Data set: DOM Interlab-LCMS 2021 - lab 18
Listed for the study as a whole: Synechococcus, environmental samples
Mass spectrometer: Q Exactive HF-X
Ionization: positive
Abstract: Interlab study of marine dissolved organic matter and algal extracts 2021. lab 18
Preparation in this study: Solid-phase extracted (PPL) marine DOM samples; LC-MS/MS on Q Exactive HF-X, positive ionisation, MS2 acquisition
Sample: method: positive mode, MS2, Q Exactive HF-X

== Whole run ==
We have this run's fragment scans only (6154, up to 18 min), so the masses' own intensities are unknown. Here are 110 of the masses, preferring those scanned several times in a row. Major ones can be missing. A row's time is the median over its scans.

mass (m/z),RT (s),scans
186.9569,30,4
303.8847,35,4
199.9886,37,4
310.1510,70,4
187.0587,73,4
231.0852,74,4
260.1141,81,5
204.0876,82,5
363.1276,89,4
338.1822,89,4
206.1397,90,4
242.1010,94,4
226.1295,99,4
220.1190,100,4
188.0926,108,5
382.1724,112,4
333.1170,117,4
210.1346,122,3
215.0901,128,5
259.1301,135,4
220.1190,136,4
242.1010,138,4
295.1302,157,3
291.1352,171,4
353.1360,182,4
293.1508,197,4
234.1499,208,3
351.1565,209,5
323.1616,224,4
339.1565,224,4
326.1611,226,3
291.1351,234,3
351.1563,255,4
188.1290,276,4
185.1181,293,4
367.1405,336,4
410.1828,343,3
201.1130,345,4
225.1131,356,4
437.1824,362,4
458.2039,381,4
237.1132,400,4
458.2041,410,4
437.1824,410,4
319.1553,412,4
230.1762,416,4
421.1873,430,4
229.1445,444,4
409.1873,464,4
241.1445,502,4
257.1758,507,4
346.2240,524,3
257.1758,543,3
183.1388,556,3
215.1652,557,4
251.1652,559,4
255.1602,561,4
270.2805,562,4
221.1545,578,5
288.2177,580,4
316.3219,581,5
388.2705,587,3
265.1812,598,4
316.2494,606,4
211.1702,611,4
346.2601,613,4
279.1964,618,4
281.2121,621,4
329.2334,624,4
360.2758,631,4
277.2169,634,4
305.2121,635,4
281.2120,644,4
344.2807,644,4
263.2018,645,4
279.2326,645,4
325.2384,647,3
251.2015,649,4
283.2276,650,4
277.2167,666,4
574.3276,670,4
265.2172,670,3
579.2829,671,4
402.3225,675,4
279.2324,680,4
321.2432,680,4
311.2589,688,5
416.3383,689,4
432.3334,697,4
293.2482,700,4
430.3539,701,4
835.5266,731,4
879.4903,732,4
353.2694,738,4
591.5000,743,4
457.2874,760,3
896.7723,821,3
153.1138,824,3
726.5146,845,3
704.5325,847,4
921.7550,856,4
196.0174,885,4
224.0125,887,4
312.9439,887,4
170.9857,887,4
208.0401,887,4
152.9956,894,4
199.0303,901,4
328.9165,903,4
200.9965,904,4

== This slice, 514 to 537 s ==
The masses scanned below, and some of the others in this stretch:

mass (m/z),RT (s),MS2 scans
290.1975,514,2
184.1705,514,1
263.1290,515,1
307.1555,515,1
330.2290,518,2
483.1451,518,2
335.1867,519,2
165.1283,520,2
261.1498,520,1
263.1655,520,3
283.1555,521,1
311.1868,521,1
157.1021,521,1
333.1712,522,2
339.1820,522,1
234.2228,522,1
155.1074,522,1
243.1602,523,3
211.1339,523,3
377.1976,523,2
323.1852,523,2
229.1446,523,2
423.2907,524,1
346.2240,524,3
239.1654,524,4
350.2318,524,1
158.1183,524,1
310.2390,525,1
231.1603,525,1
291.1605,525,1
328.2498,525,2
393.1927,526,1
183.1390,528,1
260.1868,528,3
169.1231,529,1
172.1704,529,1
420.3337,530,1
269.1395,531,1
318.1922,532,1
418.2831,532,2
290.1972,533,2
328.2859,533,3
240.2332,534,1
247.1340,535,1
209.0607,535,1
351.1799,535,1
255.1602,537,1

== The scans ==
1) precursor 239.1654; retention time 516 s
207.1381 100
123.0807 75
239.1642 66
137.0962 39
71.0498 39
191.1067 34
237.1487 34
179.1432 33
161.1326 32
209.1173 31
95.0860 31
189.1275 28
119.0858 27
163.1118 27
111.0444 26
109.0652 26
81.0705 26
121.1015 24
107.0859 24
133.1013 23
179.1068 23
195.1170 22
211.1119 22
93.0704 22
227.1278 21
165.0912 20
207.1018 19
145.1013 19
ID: C14H23O3+; most likely C14H22O3 as [M+H]+. No structure assigned.
Assigned peaks: 239.1642 C14H23O3+ (precursor) | 209.1173 C12H17O3+ (loss of C2H6) | 207.1381 C13H19O2+ (loss of CH4O) | 191.1067 C12H15O2+ | 189.1275 C13H17O+ | 179.1432 C12H19O+ (loss of C2H4O2) | 179.1068 C11H15O2+ (loss of C3H8O) | 165.0912 C10H13O2+ (loss of C4H10O) | 163.1118 C11H15O+ (loss of C3H8O2) | 161.1326 C12H17+ (loss of C2H6O3) | 145.1013 C11H13+ | 137.0962 C9H13O+ | 133.1013 C10H13+ | 123.0807 C8H11O+ | 119.0858 C9H11+ | 111.0444 C6H7O2+ | 109.0652 C7H9O+ | 107.0859 C8H11+ | 95.0860 C7H11+ | 93.0704 C7H9+ | 81.0705 C6H9+ | 71.0498 C4H7O+

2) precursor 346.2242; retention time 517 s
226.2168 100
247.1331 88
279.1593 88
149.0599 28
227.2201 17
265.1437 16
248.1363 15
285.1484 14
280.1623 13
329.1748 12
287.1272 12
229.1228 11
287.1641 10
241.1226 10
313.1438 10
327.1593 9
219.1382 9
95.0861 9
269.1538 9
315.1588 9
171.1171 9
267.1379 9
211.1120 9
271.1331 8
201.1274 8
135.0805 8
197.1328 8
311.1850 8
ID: The ion is C17H32NO6+.
Assigned peaks: 311.1850 C17H27O5+ (loss of H2O + NH3) | 279.1593 C16H23O4+ | 265.1437 C15H21O4+ | 247.1331 C15H19O3+ | 229.1228 C15H17O2+ | 226.2168 C14H28NO+ | 219.1382 C14H19O2+ | 201.1274 C14H17O+ | 197.1328 C15H17+ | 171.1171 C13H15+ | 149.0599 C9H9O2+ | 135.0805 C9H11O+ | 95.0861 C7H11+

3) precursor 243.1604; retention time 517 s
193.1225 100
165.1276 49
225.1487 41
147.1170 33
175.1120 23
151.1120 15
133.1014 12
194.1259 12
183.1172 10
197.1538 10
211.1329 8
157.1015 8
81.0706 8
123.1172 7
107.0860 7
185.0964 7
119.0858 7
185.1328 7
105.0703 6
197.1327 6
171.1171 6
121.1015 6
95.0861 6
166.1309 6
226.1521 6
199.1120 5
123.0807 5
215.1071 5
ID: The ion is C13H23O4+.
Assigned peaks: 225.1487 C13H21O3+ (loss of H2O) | 211.1329 C12H19O3+ (loss of CH4O) | 197.1538 C12H21O2+ (loss of CH2O2) | 193.1225 C12H17O2+ | 175.1120 C12H15O+ | 171.1171 C13H15+ | 165.1276 C11H17O+ (loss of C2H6O3) | 157.1015 C12H13+ | 151.1120 C10H15O+ (loss of C3H8O3) | 147.1170 C11H15+ | 133.1014 C10H13+ | 123.1172 C9H15+ | 123.0807 C8H11O+ | 119.0858 C9H11+ | 107.0860 C8H11+ | 105.0703 C8H9+ | 95.0861 C7H11+ | 81.0706 C6H9+

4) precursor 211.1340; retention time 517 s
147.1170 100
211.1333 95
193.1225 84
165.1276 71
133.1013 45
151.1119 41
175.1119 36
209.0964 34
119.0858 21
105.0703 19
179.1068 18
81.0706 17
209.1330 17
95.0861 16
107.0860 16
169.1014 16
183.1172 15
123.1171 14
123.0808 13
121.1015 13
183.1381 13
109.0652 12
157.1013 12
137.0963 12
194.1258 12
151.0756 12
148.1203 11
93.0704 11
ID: The ion is C12H19O3+.
Assigned peaks: 211.1333 C12H19O3+ (precursor) | 193.1225 C12H17O2+ (loss of H2O) | 183.1381 C11H19O2+ (loss of CO) | 179.1068 C11H15O2+ (loss of CH4O) | 175.1119 C12H15O+ (loss of 2 H2O) | 165.1276 C11H17O+ (loss of CH2O2) | 157.1013 C12H13+ (loss of 3 H2O) | 151.1119 C10H15O+ (loss of C2H4O2) | 151.0756 C9H11O2+ (loss of C3H8O) | 147.1170 C11H15+ (loss of CH2O2 + H2O) | 137.0963 C9H13O+ (loss of C3H6O2) | 133.1013 C10H13+ (loss of C2H6O3) | 123.1171 C9H15+ (loss of C3H4O3) | 123.0808 C8H11O+ (loss of C4H8O2) | 119.0858 C9H11+ (loss of C3H8O3) | 109.0652 C7H9O+ | 107.0860 C8H11+ | 105.0703 C8H9+ | 95.0861 C7H11+ | 93.0704 C7H9+ | 81.0706 C6H9+

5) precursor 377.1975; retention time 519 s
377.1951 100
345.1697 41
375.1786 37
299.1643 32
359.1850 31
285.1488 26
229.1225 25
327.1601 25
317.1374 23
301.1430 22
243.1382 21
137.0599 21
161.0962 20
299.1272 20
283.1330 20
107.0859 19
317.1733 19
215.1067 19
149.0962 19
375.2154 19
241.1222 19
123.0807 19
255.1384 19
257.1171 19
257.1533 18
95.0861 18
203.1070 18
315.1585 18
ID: C21H29O6+; most likely C21H28O6 as [M+H]+. No structure assigned. Likely class: Prenol lipids.
Candidates for C21H28O6 [M+H]+, with the chance of each: picrasin B, COC1=C(C)C2CC(=O)OC3CC4C(C)CC(O)C(=O)C4(C)C(C1=O)C32C (0.06) | C=C1C(=O)C23CC1CC(O)C2C12COC(OC)C1C(C)(C)CCC2OC3=O (0.06) | COC1=CCC2CC3OC(=O)C=C4C(C)C(OC)C(O)C(C2(C)C1=O)C43C (0.05) | 12alpha-Hydroxy-13,18-dehydroparain, C=C1C(O)C(O)C2C3(C)C(=O)C(OC)=CC(C)C3CC3OC(=O)CC1C32C (0.03) | other (0.80)
Assigned peaks: 377.1951 C21H29O6+ (precursor) | 359.1850 C21H27O5+ (loss of H2O) | 345.1697 C20H25O5+ (loss of CH4O) | 327.1601 C20H23O4+ | 317.1374 C18H21O5+ (loss of C3H8O) | 315.1585 C19H23O4+ (loss of C2H6O2) | 301.1430 C18H21O4+ (loss of C3H8O2) | 299.1643 C19H23O3+ (loss of C2H6O3) | 299.1272 C18H19O4+ | 285.1488 C18H21O3+ (loss of C3H8O3) | 283.1330 C18H19O3+ | 257.1533 C17H21O2+ | 257.1171 C16H17O3+ | 255.1384 C17H19O2+ | 243.1382 C16H19O2+ | 241.1222 C16H17O2+ | 229.1225 C15H17O2+ | 215.1067 C14H15O2+ | 203.1070 C13H15O2+ | 161.0962 C11H13O+ | 149.0962 C10H13O+ | 137.0599 C8H9O2+ | 123.0807 C8H11O+ | 107.0859 C8H11+ | 95.0861 C7H11+

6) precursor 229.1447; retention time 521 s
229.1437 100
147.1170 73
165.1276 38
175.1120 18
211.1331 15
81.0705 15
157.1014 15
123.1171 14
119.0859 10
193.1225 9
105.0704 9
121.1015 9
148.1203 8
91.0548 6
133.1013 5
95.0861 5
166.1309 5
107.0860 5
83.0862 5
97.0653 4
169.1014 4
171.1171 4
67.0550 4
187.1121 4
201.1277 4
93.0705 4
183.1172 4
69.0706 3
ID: Level 3: C12H20O4 | [M+H]+ | FA 12:2;O2 or isomer. Class: fatty acid.
Assigned peaks: 229.1437 C12H21O4+ (precursor) | 193.1225 C12H17O2+ (loss of 2 H2O) | 175.1120 C12H15O+ (loss of 3 H2O) | 165.1276 C11H17O+ (loss of CH2O2 + H2O) | 157.1014 C12H13+ | 147.1170 C11H15+ | 133.1013 C10H13+ | 123.1171 C9H15+ | 119.0859 C9H11+ | 107.0860 C8H11+ | 105.0704 C8H9+ | 97.0653 C6H9O+ | 95.0861 C7H11+ | 93.0705 C7H9+ | 91.0548 C7H7+ | 83.0862 C6H11+ | 81.0705 C6H9+ | 69.0706 C5H9+ | 67.0550 C5H7+

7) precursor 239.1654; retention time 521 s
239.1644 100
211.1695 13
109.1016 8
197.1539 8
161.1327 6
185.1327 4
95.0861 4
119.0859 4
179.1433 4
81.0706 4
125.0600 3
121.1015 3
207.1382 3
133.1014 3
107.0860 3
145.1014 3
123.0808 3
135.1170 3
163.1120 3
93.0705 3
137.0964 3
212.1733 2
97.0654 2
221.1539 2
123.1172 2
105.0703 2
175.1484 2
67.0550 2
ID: The ion is C14H23O3+.
Assigned peaks: 239.1644 C14H23O3+ (precursor) | 221.1539 C14H21O2+ (loss of H2O) | 211.1695 C13H23O2+ (loss of CO) | 207.1382 C13H19O2+ (loss of CH4O) | 197.1539 C12H21O2+ (loss of C2H2O) | 185.1327 C14H17+ (loss of 3 H2O) | 179.1433 C12H19O+ (loss of C2H4O2) | 175.1484 C13H19+ (loss of CH2O2 + H2O) | 163.1120 C11H15O+ (loss of C3H8O2) | 161.1327 C12H17+ (loss of C2H6O3) | 145.1014 C11H13+ | 137.0964 C9H13O+ | 135.1170 C10H15+ | 133.1014 C10H13+ | 125.0600 C7H9O2+ | 123.1172 C9H15+ | 123.0808 C8H11O+ | 119.0859 C9H11+ | 109.1016 C8H13+ | 107.0860 C8H11+ | 105.0703 C8H9+ | 97.0654 C6H9O+ | 95.0861 C7H11+ | 93.0705 C7H9+ | 81.0706 C6H9+ | 67.0550 C5H7+

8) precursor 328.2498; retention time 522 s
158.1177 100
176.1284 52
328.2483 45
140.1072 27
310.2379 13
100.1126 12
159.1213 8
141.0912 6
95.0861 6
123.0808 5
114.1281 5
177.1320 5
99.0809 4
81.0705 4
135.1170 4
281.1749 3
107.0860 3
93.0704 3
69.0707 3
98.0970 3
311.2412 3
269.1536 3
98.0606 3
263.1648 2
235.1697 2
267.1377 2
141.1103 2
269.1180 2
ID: C18H33NO4, [M+H]+: CC(C)CC1NC(=O)CCCCCCCC(C)OC(=O)CC1O or an isomer (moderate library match).
Assigned peaks: 328.2483 C18H34NO4+ (precursor) | 310.2379 C18H32NO3+ (loss of H2O) | 176.1284 C8H18NO3+ | 158.1177 C8H16NO2+ | 140.1072 C8H14NO+ | 135.1170 C10H15+ | 123.0808 C8H11O+ | 107.0860 C8H11+

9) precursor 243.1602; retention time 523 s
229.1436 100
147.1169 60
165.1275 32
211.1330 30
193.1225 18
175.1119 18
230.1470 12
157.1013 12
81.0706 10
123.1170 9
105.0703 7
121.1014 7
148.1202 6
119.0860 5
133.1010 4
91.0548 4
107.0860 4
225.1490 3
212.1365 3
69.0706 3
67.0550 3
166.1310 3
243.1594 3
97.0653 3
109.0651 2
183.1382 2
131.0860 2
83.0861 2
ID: The ion is C13H23O4+.
Assigned peaks: 243.1594 C13H23O4+ (precursor) | 229.1436 C12H21O4+ (loss of CH2) | 211.1330 C12H19O3+ (loss of CH4O) | 193.1225 C12H17O2+ | 175.1119 C12H15O+ | 165.1275 C11H17O+ (loss of C2H6O3) | 157.1013 C12H13+ | 147.1169 C11H15+ | 133.1010 C10H13+ | 123.1170 C9H15+ | 119.0860 C9H11+ | 107.0860 C8H11+ | 105.0703 C8H9+ | 91.0548 C7H7+ | 81.0706 C6H9+

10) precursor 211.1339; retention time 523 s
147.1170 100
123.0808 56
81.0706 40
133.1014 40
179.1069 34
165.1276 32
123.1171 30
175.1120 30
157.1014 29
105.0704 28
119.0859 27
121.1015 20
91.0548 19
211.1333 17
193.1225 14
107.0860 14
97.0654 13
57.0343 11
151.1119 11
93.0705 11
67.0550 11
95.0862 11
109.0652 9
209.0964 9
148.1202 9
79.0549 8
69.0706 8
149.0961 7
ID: The ion is C12H19O3+.
Assigned peaks: 211.1333 C12H19O3+ (precursor) | 193.1225 C12H17O2+ (loss of H2O) | 179.1069 C11H15O2+ (loss of CH4O) | 175.1120 C12H15O+ (loss of 2 H2O) | 165.1276 C11H17O+ (loss of CH2O2) | 157.1014 C12H13+ (loss of 3 H2O) | 151.1119 C10H15O+ (loss of C2H4O2) | 149.0961 C10H13O+ (loss of C2H6O2) | 147.1170 C11H15+ (loss of CH2O2 + H2O) | 133.1014 C10H13+ (loss of C2H6O3) | 123.1171 C9H15+ (loss of C3H4O3) | 123.0808 C8H11O+ (loss of C4H8O2) | 119.0859 C9H11+ (loss of C3H8O3) | 109.0652 C7H9O+ | 107.0860 C8H11+ | 105.0704 C8H9+ | 97.0654 C6H9O+ | 95.0862 C7H11+ | 93.0705 C7H9+ | 91.0548 C7H7+ | 81.0706 C6H9+ | 79.0549 C6H7+ | 69.0706 C5H9+ | 67.0550 C5H7+ | 57.0343 C3H5O+

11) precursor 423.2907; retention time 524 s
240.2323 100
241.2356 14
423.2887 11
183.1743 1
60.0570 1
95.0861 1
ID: Likely CCCCCCCCCCCC(=O)NCCC[N+](C)(C)CC(O)CS(=O)(=O)[O-] or a close isomer (C20H42N2O5S, [M+H]+). Likely class: Fatty Acyls.
Assigned peaks: 423.2887 C20H43N2O5S+ (precursor) | 240.2323 C15H30NO+

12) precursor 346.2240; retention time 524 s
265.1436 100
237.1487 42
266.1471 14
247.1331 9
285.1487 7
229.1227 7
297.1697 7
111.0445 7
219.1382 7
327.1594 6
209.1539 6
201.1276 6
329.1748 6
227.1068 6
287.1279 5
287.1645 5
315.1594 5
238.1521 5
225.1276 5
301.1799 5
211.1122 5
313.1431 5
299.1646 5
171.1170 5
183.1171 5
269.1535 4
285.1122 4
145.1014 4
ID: C17H32NO6+; most likely C17H28O6 as [M+NH4]+. No structure assigned.
Assigned peaks: 297.1697 C16H25O5+ | 265.1436 C15H21O4+ | 247.1331 C15H19O3+ | 237.1487 C14H21O3+ | 229.1227 C15H17O2+ | 219.1382 C14H19O2+ | 209.1539 C13H21O2+ | 201.1276 C14H17O+ | 183.1171 C14H15+ | 171.1170 C13H15+ | 145.1014 C11H13+ | 111.0445 C6H7O2+

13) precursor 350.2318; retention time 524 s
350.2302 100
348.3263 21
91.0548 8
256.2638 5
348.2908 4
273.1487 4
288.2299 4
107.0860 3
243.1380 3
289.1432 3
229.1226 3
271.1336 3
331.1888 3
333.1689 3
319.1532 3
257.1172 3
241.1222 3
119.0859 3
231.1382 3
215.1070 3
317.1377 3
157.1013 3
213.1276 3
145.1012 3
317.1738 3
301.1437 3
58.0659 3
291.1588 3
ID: Appears at about the same time as scan 8, and the two masses fit one molecule, C18H33NO4, as [M+H]+ there and [M+Na]+ here. That would make the ion C18H33NNaO4+.

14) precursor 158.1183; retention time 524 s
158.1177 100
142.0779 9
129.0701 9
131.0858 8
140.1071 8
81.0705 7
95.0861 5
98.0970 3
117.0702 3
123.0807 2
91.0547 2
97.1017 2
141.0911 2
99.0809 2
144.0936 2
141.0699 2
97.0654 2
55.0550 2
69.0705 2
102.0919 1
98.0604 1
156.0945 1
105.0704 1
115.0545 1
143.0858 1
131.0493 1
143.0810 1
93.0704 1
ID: C8H16NO2+; most likely C8H15NO2 as [M+H]+. No structure assigned.
Assigned peaks: 158.1177 C8H16NO2+ (precursor) | 141.0911 C8H13O2+ (loss of NH3) | 140.1071 C8H14NO+ (loss of H2O) | 123.0807 C8H11O+ (loss of H2O + NH3) | 105.0704 C8H9+ (loss of 2 H2O + NH3) | 102.0919 C5H12NO+ (loss of C3H4O) | 99.0809 C6H11O+ (loss of C2H5NO) | 98.0970 C6H12N+ (loss of C2H4O2) | 98.0604 C5H8NO+ (loss of C3H8O) | 97.1017 C7H13+ (loss of CH3NO2) | 97.0654 C6H9O+ (loss of C2H7NO) | 95.0861 C7H11+ (loss of CH5NO2) | 93.0704 C7H9+ | 91.0547 C7H7+ | 81.0705 C6H9+ (loss of C2H7NO2) | 69.0705 C5H9+ (loss of C3H7NO2) | 55.0550 C4H7+

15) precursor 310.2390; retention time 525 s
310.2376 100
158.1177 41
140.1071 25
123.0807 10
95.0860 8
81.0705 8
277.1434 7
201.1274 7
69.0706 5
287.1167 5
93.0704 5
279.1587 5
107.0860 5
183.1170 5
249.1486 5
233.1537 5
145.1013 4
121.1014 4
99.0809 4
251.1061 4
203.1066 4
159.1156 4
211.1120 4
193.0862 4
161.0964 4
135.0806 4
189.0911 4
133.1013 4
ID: Comes out with scan 8, and together they fit one molecule, C18H33NO4, as [M+H]+ there and [M+H-H2O]+ here. So this ion is probably C18H32NO3+.
Assigned peaks: 310.2376 C18H32NO3+ (precursor) | 233.1537 C15H21O2+ | 161.0964 C11H13O+ | 158.1177 C8H16NO2+ | 145.1013 C11H13+ | 140.1071 C8H14NO+ | 135.0806 C9H11O+ | 133.1013 C10H13+ | 123.0807 C8H11O+ | 107.0860 C8H11+ | 99.0809 C6H11O+ | 95.0860 C7H11+ | 93.0704 C7H9+ | 81.0705 C6H9+ | 69.0706 C5H9+

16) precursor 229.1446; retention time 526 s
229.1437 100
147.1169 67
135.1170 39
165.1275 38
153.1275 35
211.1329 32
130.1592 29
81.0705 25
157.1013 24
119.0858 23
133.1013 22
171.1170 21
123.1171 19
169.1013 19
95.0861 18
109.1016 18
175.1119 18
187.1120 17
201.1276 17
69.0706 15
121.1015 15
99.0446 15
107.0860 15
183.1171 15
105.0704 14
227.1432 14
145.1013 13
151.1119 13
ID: The ion is C12H21O4+.
Assigned peaks: 229.1437 C12H21O4+ (precursor) | 211.1329 C12H19O3+ (loss of H2O) | 175.1119 C12H15O+ (loss of 3 H2O) | 165.1275 C11H17O+ (loss of CH2O2 + H2O) | 157.1013 C12H13+ | 153.1275 C10H17O+ (loss of C2H4O3) | 151.1119 C10H15O+ (loss of C2H6O3) | 147.1169 C11H15+ | 145.1013 C11H13+ | 135.1170 C10H15+ (loss of C2H6O4) | 133.1013 C10H13+ | 123.1171 C9H15+ | 119.0858 C9H11+ | 109.1016 C8H13+ | 107.0860 C8H11+ | 105.0704 C8H9+ | 99.0446 C5H7O2+ | 95.0861 C7H11+ | 81.0705 C6H9+ | 69.0706 C5H9+

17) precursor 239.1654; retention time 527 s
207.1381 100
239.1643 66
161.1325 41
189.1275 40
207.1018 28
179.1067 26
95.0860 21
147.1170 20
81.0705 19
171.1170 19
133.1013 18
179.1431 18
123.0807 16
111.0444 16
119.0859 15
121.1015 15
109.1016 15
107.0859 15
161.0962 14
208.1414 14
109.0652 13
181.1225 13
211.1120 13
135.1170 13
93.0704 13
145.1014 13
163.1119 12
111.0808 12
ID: The ion is C14H23O3+.
Assigned peaks: 239.1643 C14H23O3+ (precursor) | 207.1381 C13H19O2+ (loss of CH4O) | 189.1275 C13H17O+ | 181.1225 C11H17O2+ (loss of C3H6O) | 179.1431 C12H19O+ (loss of C2H4O2) | 179.1067 C11H15O2+ (loss of C3H8O) | 171.1170 C13H15+ | 163.1119 C11H15O+ (loss of C3H8O2) | 161.1325 C12H17+ (loss of C2H6O3) | 161.0962 C11H13O+ | 147.1170 C11H15+ (loss of C3H8O3) | 145.1014 C11H13+ | 135.1170 C10H15+ | 133.1013 C10H13+ | 123.0807 C8H11O+ | 119.0859 C9H11+ | 111.0808 C7H11O+ | 111.0444 C6H7O2+ | 109.1016 C8H13+ | 109.0652 C7H9O+ | 107.0859 C8H11+ | 95.0860 C7H11+ | 93.0704 C7H9+ | 81.0705 C6H9+

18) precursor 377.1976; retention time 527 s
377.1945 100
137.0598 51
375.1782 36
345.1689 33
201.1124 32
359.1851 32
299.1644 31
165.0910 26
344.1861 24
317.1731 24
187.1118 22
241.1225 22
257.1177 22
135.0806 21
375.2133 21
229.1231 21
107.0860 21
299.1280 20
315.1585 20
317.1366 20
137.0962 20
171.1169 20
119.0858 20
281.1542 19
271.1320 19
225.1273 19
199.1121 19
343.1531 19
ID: C21H29O6+; most likely C21H28O6 as [M+H]+. No structure assigned.
Candidates for C21H28O6 [M+H]+, with the chance of each: picrasin B, COC1=C(C)C2CC(=O)OC3CC4C(C)CC(O)C(=O)C4(C)C(C1=O)C32C (0.08) | 12alpha-Hydroxy-13,18-dehydroparain, C=C1C(O)C(O)C2C3(C)C(=O)C(OC)=CC(C)C3CC3OC(=O)CC1C32C (0.04) | other (0.88)
Assigned peaks: 377.1945 C21H29O6+ (precursor) | 359.1851 C21H27O5+ (loss of H2O) | 345.1689 C20H25O5+ (loss of CH4O) | 343.1531 C20H23O5+ | 315.1585 C19H23O4+ (loss of C2H6O2) | 299.1644 C19H23O3+ (loss of C2H6O3) | 299.1280 C18H19O4+ | 281.1542 C19H21O2+ | 271.1320 C17H19O3+ | 257.1177 C16H17O3+ | 241.1225 C16H17O2+ | 229.1231 C15H17O2+ | 225.1273 C16H17O+ | 201.1124 C10H17O4+ | 199.1121 C14H15O+ | 187.1118 C13H15O+ | 171.1169 C13H15+ | 165.0910 C10H13O2+ | 137.0962 C9H13O+ | 137.0598 C8H9O2+ | 135.0806 C9H11O+ | 119.0858 C9H11+ | 107.0860 C8H11+

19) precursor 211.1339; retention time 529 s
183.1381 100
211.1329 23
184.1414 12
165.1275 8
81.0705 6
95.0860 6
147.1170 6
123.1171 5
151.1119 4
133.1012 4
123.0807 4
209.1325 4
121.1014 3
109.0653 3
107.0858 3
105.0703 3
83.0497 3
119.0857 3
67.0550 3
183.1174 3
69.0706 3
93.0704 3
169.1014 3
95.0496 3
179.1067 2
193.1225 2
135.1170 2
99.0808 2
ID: The ion is C12H19O3+.
Assigned peaks: 211.1329 C12H19O3+ (precursor) | 183.1381 C11H19O2+ (loss of CO) | 165.1275 C11H17O+ (loss of CH2O2) | 151.1119 C10H15O+ (loss of C2H4O2) | 147.1170 C11H15+ (loss of CH2O2 + H2O) | 123.1171 C9H15+ (loss of C3H4O3) | 95.0860 C7H11+ | 81.0705 C6H9+

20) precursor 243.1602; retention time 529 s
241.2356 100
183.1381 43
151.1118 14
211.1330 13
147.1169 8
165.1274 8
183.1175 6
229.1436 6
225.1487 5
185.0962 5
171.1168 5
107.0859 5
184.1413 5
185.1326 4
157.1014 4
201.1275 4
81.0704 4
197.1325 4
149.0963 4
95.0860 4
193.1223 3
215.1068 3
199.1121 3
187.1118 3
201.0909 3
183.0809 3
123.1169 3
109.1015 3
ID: Ion formula probably C13H23O4+.

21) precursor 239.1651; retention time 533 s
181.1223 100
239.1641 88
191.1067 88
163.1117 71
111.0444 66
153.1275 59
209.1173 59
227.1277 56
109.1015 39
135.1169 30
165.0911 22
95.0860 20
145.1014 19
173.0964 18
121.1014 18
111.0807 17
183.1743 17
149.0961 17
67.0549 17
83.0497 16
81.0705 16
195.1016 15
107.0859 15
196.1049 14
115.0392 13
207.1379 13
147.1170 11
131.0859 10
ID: Ion formula probably C14H23O3+.
Assigned peaks: 239.1641 C14H23O3+ (precursor) | 209.1173 C12H17O3+ (loss of C2H6) | 207.1379 C13H19O2+ (loss of CH4O) | 195.1016 C11H15O3+ (loss of C3H8) | 191.1067 C12H15O2+ | 183.1743 C12H23O+ (loss of C2O2) | 181.1223 C11H17O2+ (loss of C3H6O) | 173.0964 C12H13O+ | 165.0911 C10H13O2+ (loss of C4H10O) | 163.1117 C11H15O+ (loss of C3H8O2) | 153.1275 C10H17O+ (loss of C4H6O2) | 149.0961 C10H13O+ (loss of C4H10O2) | 147.1170 C11H15+ (loss of C3H8O3) | 145.1014 C11H13+ | 135.1169 C10H15+ | 131.0859 C10H11+ | 115.0392 C5H7O3+ | 111.0807 C7H11O+ | 111.0444 C6H7O2+ | 109.1015 C8H13+ | 107.0859 C8H11+ | 95.0860 C7H11+ | 83.0497 C5H7O+ | 81.0705 C6H9+ | 67.0549 C5H7+

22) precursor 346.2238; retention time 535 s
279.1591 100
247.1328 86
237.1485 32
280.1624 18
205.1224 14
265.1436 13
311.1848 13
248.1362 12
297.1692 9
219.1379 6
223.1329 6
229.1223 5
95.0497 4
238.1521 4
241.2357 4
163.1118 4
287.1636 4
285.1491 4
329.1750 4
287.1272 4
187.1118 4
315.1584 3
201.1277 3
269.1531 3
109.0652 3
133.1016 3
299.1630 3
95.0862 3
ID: C17H32NO6+; most likely C17H28O6 as [M+NH4]+. No structure assigned.
Assigned peaks: 311.1848 C17H27O5+ (loss of H2O + NH3) | 297.1692 C16H25O5+ | 279.1591 C16H23O4+ | 265.1436 C15H21O4+ | 247.1328 C15H19O3+ | 237.1485 C14H21O3+ | 229.1223 C15H17O2+ | 219.1379 C14H19O2+ | 163.1118 C11H15O+ | 95.0497 C6H7O+

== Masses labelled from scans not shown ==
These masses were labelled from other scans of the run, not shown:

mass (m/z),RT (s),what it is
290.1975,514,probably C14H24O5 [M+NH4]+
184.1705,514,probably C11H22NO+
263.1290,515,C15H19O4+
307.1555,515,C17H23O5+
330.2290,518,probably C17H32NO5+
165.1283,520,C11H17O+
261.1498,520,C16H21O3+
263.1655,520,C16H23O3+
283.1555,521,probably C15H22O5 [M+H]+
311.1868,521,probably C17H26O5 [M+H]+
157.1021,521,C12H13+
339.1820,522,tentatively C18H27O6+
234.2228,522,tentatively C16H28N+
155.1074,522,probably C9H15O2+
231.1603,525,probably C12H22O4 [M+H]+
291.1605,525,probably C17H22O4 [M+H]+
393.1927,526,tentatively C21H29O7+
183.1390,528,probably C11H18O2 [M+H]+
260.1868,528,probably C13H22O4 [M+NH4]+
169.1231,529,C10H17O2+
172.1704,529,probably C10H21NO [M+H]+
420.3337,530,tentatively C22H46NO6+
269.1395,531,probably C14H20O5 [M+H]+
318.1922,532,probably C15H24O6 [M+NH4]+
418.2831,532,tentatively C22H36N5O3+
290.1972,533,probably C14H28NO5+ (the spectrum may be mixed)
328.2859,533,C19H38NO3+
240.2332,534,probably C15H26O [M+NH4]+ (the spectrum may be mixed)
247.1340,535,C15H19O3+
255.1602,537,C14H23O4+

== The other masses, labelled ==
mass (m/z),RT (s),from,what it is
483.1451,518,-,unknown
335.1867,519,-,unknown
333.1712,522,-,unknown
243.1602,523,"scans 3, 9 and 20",C13H23O4+
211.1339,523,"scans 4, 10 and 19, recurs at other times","C12H19O3+ (perhaps background, or a peak's tail)"
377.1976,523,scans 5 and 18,probably C21H28O6 [M+H]+
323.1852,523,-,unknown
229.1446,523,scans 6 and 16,"tentatively FA 12:2;O2 or an isomer, C12H20O4 [M+H]+"
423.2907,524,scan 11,"likely CCCCCCCCCCCC(=O)NCCC[N+](C)(C)CC(O)CS(=O)(=O)[O-] or an isomer, C20H42N2O5S [M+H]+, usually a lab contaminant"
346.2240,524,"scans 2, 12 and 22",probably C17H28O6 [M+NH4]+
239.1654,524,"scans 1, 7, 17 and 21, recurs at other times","probably C14H22O3 [M+H]+ (perhaps background, or a peak's tail)"
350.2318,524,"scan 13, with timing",probably [M+Na]+ of the molecule that gives 328.2498 (tentatively CC(C)CC1NC(=O)CCCCCCCC(C)OC(=O)CC1O or an isomer)
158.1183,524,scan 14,probably C8H15NO2 [M+H]+
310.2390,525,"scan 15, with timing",probably [M+H-H2O]+ of the molecule that gives 328.2498 (tentatively CC(C)CC1NC(=O)CCCCCCCC(C)OC(=O)CC1O or an isomer)
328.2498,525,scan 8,"tentatively CC(C)CC1NC(=O)CCCCCCCC(C)OC(=O)CC1O or an isomer, C18H33NO4 [M+H]+"
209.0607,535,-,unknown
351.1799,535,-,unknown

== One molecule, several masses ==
- At 525 s, 3 masses probably come from one molecule, tentatively CC(C)CC1NC(=O)CCCCCCCC(C)OC(=O)CC1O or an isomer (C18H33NO4): 328.2498 [M+H]+, 350.2318 [M+Na]+ and 310.2390 [M+H-H2O]+.